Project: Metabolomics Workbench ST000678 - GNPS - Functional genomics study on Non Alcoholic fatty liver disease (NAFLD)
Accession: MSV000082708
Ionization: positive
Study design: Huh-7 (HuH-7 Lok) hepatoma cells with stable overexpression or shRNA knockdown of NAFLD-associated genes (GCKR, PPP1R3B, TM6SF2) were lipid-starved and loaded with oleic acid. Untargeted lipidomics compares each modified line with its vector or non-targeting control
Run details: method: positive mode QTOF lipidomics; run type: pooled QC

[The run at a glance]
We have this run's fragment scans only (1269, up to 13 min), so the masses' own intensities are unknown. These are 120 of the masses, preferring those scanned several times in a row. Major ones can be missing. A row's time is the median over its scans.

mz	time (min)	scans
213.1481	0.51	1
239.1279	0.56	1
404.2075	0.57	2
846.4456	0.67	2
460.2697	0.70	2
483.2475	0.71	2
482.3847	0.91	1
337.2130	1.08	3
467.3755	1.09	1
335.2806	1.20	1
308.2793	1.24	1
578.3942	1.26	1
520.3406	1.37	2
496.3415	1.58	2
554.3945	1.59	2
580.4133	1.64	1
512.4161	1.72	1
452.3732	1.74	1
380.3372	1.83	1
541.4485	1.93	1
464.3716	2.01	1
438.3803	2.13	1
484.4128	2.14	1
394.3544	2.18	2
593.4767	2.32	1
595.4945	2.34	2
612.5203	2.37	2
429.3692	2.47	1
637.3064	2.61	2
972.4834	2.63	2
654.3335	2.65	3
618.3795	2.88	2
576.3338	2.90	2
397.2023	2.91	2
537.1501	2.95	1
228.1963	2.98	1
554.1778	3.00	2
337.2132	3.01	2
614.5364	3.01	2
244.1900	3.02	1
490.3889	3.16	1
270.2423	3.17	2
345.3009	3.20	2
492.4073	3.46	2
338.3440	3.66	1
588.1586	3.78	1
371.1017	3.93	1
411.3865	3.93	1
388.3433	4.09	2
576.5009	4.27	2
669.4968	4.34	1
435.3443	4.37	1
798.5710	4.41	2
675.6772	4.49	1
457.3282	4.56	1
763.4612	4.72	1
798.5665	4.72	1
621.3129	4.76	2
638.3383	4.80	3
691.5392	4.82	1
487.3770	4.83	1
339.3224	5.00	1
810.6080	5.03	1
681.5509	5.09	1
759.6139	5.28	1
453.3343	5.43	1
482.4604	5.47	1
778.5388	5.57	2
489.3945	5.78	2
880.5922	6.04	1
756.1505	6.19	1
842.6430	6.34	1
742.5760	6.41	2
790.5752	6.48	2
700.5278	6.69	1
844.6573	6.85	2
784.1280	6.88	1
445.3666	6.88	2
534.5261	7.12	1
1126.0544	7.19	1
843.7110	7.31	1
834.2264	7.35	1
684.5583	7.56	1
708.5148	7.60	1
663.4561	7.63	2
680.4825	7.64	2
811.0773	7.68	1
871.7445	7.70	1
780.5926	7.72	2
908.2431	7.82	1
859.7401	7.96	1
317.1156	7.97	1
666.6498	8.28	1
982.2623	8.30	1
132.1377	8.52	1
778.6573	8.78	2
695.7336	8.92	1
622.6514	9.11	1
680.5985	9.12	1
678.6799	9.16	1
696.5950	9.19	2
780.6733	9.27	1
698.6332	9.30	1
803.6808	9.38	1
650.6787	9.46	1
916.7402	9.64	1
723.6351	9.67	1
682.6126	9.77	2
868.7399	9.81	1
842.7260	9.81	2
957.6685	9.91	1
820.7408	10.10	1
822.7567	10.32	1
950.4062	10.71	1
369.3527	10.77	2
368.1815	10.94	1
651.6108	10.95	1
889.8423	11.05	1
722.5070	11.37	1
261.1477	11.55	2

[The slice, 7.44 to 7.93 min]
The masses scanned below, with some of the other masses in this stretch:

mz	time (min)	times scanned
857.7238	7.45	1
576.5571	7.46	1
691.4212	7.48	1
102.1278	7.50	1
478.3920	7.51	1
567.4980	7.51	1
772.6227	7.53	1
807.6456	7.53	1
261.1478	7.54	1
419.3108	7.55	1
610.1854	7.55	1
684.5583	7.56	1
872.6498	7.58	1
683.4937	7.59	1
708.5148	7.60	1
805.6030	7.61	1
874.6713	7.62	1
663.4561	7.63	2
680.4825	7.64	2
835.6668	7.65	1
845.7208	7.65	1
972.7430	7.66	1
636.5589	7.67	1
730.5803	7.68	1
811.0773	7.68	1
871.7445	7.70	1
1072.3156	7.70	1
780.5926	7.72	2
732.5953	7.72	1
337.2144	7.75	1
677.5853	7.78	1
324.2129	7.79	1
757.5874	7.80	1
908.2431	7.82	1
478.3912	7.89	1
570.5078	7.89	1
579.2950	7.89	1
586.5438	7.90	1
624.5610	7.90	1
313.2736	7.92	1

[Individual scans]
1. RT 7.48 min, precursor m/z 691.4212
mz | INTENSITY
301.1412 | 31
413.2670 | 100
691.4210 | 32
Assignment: Formula candidates: C42H59O8+, score 0.18. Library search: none.

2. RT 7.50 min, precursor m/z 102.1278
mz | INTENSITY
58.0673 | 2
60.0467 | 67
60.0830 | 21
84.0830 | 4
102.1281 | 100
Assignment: Tentative composition C6H16N+.

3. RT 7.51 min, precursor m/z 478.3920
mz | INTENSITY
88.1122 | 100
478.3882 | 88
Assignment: Tentative composition C29H52NO4+. Estimated probability 0.63. Class: Steroids and steroid derivatives.
Assigned peaks:
88.1122 C5H14N+
478.3882 C29H52NO4+ precursor

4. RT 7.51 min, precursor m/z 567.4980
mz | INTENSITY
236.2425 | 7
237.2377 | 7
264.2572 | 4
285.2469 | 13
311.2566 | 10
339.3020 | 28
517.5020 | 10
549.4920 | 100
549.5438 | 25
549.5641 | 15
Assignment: Ion formula C35H67O5+; adduct and structure open. This scan alone may not settle the call.

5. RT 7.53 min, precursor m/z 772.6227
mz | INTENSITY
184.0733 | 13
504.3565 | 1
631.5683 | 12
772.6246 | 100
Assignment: C44H87NO7P+; most likely C44H86NO7P as [M+H]+. No structure assigned. Estimated probability 0.82. Class: Glycerophospholipids.
Assigned peaks:
184.0733 C5H15NO4P+
631.5683 C41H75O4+
772.6246 C44H87NO7P+ precursor

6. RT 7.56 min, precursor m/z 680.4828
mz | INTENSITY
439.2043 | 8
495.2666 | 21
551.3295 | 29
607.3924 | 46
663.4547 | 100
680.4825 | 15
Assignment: Tentatively Tris(2,4-di-tert-butylphenyl)phosphate, CC(C)(C)c1ccc(OP(=O)(Oc2ccc(C(C)(C)C)cc2C(C)(C)C)Oc2ccc(C(C)(C)C)cc2C(C)(C)C)c(C(C)(C)C)c1 (C42H63O4P, [M+NH4]+). Estimated probability 0.59. Class: Organic phosphoric acids and derivatives.
Candidates for C42H63O4P [M+NH4]+, with the chance of each:
Tris(2,4-di-tert-butylphenyl)phosphate, CC(C)(C)c1ccc(OP(=O)(Oc2ccc(C(C)(C)C)cc2C(C)(C)C)Oc2ccc(C(C)(C)C)cc2C(C)(C)C)c(C(C)(C)C)c1 (0.59)
tris(3,5-ditert-butylphenyl) phosphate, CC(C)(C)c1cc(OP(=O)(Oc2cc(C(C)(C)C)cc(C(C)(C)C)c2)Oc2cc(C(C)(C)C)cc(C(C)(C)C)c2)cc(C(C)(C)C)c1 (0.04)
none of these (0.37)
Assigned peaks:
439.2043 C26H32O4P+
495.2666 C30H40O4P+
551.3295 C34H48O4P+
607.3924 C38H56O4P+ loss of C4H11N
663.4547 C42H64O4P+ loss of NH3
680.4825 C42H67NO4P+ precursor

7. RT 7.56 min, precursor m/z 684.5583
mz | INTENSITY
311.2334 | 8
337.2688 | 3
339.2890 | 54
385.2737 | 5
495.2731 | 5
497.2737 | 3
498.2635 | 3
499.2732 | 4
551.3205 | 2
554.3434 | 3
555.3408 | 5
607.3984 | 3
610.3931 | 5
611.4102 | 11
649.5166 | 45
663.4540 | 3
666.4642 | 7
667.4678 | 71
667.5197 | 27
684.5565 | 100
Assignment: Ion formula C43H74NO5+; adduct and structure open.

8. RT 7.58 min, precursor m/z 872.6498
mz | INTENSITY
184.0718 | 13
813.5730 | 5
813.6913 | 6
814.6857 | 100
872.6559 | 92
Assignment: Tentative composition C50H92NNaO7P+.

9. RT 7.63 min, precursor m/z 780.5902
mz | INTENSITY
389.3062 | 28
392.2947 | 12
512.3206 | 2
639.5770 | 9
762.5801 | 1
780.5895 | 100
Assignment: A weak lead: PE O-40:5, C45H82NO7P, [M+H]+. Estimated probability 0.52.
Assigned peaks:
389.3062 C25H41O3+
392.2947 C27H38NO+
780.5895 C45H83NO7P+ precursor

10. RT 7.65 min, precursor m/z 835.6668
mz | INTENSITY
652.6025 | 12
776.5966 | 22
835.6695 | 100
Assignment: Probably SM 42:2;O2, C47H93N2O6P, as [M+Na]+. Estimated probability 0.82.
Assigned peaks:
776.5966 C44H84NNaO6P+ loss of C3H9N
835.6695 C47H93N2NaO6P+ precursor

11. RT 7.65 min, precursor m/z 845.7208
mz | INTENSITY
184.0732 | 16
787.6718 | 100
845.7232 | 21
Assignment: Probably HexCer 42:1;O3, C48H93NO9, as [M+NH4]+. This scan alone may not settle the call. Estimated probability 0.85.
Assigned peaks:
787.6718 C45H91N2O8+ loss of C3H6O
845.7232 C48H97N2O9+ precursor

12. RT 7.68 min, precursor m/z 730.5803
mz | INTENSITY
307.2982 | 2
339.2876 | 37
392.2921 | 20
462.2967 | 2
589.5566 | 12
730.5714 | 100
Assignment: A weak lead: PE O-36:2, C41H80NO7P, [M+H]+. Estimated probability 0.55.
Assigned peaks:
307.2982 C21H39O+
339.2876 C21H39O3+
462.2967 C23H45NO6P+
589.5566 C39H73O3+
730.5714 C41H81NO7P+ precursor

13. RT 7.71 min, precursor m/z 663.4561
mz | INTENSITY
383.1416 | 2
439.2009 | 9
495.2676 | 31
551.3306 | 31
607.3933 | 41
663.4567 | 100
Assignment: Appears at about the same time as scan 6, and the two masses fit one molecule, C42H63O4P, as [M+NH4]+ there and [M+H]+ here. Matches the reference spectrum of Tris(2,4-di-tert-butylphenyl)phosphate. Formula C42H63O4P, ion [M+H]+, structure CC(C)(C)c1ccc(OP(=O)(Oc2ccc(C(C)(C)C)cc2C(C)(C)C)Oc2ccc(C(C)(C)C)cc2C(C)(C)C)c(C(C)(C)C)c1. Class: Organic acids and derivatives > Organic phosphoric acids and derivatives.
Assigned peaks:
383.1416 C22H24O4P+
439.2009 C26H32O4P+
495.2676 C30H40O4P+
551.3306 C34H48O4P+
607.3933 C38H56O4P+ loss of C4H8
663.4567 C42H64O4P+ precursor

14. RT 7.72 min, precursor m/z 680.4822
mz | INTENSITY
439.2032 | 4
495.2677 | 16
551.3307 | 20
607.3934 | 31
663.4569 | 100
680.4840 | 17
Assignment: Comes out with scan 13, and together they fit one molecule, C42H63O4P, as [M+H]+ there and [M+NH4]+ here. Tentatively Tris(2,4-di-tert-butylphenyl)phosphate, CC(C)(C)c1ccc(OP(=O)(Oc2ccc(C(C)(C)C)cc2C(C)(C)C)Oc2ccc(C(C)(C)C)cc2C(C)(C)C)c(C(C)(C)C)c1 (C42H63O4P, [M+NH4]+). Estimated probability 0.59. Class: Organic phosphoric acids and derivatives.
Candidates for C42H63O4P [M+NH4]+, with the chance of each:
Tris(2,4-di-tert-butylphenyl)phosphate, CC(C)(C)c1ccc(OP(=O)(Oc2ccc(C(C)(C)C)cc2C(C)(C)C)Oc2ccc(C(C)(C)C)cc2C(C)(C)C)c(C(C)(C)C)c1 (0.59)
tris(3,5-ditert-butylphenyl) phosphate, CC(C)(C)c1cc(OP(=O)(Oc2cc(C(C)(C)C)cc(C(C)(C)C)c2)Oc2cc(C(C)(C)C)cc(C(C)(C)C)c2)cc(C(C)(C)C)c1 (0.04)
none of these (0.37)
Assigned peaks:
439.2032 C26H32O4P+
495.2677 C30H40O4P+
551.3307 C34H48O4P+
607.3934 C38H56O4P+ loss of C4H11N
663.4569 C42H64O4P+ loss of NH3
680.4840 C42H67NO4P+ precursor

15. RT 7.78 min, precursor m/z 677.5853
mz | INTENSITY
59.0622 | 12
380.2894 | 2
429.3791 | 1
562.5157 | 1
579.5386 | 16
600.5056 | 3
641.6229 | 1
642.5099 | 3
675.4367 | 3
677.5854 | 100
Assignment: Ion formula C41H77N2O5+; adduct and structure open. This ion alone may not settle the call.

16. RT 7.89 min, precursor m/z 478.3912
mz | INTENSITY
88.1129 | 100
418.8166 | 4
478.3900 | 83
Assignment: Tentative composition C29H52NO4+. Estimated probability 0.87. Class: Steroids and steroid derivatives.
Assigned peaks:
88.1129 C5H14N+
478.3900 C29H52NO4+ precursor

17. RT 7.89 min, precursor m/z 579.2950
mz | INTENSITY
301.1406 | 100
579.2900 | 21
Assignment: Tentative composition C32H44NaO8+. Estimated probability 0.82.
Assigned peaks:
301.1406 C16H22NaO4+
579.2900 C32H44NaO8+ precursor

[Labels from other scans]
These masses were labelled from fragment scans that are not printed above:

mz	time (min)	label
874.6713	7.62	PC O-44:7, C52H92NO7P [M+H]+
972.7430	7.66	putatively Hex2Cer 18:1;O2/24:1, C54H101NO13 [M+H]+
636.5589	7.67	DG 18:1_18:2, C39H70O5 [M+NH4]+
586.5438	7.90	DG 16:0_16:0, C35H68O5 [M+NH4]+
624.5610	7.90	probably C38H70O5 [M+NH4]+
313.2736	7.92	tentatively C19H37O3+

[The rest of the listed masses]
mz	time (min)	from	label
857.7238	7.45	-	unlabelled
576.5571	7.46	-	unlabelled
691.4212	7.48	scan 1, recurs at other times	unlabelled (perhaps background, or a peak's tail)
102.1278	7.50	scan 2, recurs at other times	tentatively C6H16N+ (perhaps background, or a peak's tail)
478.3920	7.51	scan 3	tentatively C29H52NO4+
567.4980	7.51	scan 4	probably C35H67O5+
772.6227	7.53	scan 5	probably C44H86NO7P [M+H]+
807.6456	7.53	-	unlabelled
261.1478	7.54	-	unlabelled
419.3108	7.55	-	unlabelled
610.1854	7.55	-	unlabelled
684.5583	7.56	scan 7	probably C43H74NO5+
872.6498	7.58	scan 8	tentatively C50H92NNaO7P+
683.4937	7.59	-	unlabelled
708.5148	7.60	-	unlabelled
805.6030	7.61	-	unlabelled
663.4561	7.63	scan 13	putatively Tris(2,4-di-tert-butylphenyl)phosphate, C42H63O4P [M+H]+, usually a lab contaminant
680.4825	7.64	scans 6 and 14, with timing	probably [M+NH4]+ of the molecule that gives 663.4561 (putatively Tris(2,4-di-tert-butylphenyl)phosphate), usually a lab contaminant
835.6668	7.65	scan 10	likely SM 42:2;O2, C47H93N2O6P [M+Na]+
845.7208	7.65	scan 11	likely HexCer 42:1;O3, C48H93NO9 [M+NH4]+
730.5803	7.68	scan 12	tentatively PE O-36:2, C41H80NO7P [M+H]+
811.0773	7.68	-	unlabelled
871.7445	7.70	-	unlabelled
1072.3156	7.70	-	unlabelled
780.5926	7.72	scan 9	tentatively PE O-40:5, C45H82NO7P [M+H]+
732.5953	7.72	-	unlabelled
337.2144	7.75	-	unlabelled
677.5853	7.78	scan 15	probably C41H77N2O5+
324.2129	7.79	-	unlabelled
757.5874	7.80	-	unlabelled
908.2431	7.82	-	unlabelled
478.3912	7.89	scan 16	tentatively C29H52NO4+
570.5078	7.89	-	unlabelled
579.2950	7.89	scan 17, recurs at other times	tentatively C32H44NaO8+ (perhaps background, or a peak's tail)

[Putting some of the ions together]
- At 7.63 min, 2 masses probably come from one molecule, putatively Tris(2,4-di-tert-butylphenyl)phosphate (C42H63O4P), usually a lab contaminant: 663.4561 [M+H]+ and 680.4825 [M+NH4]+.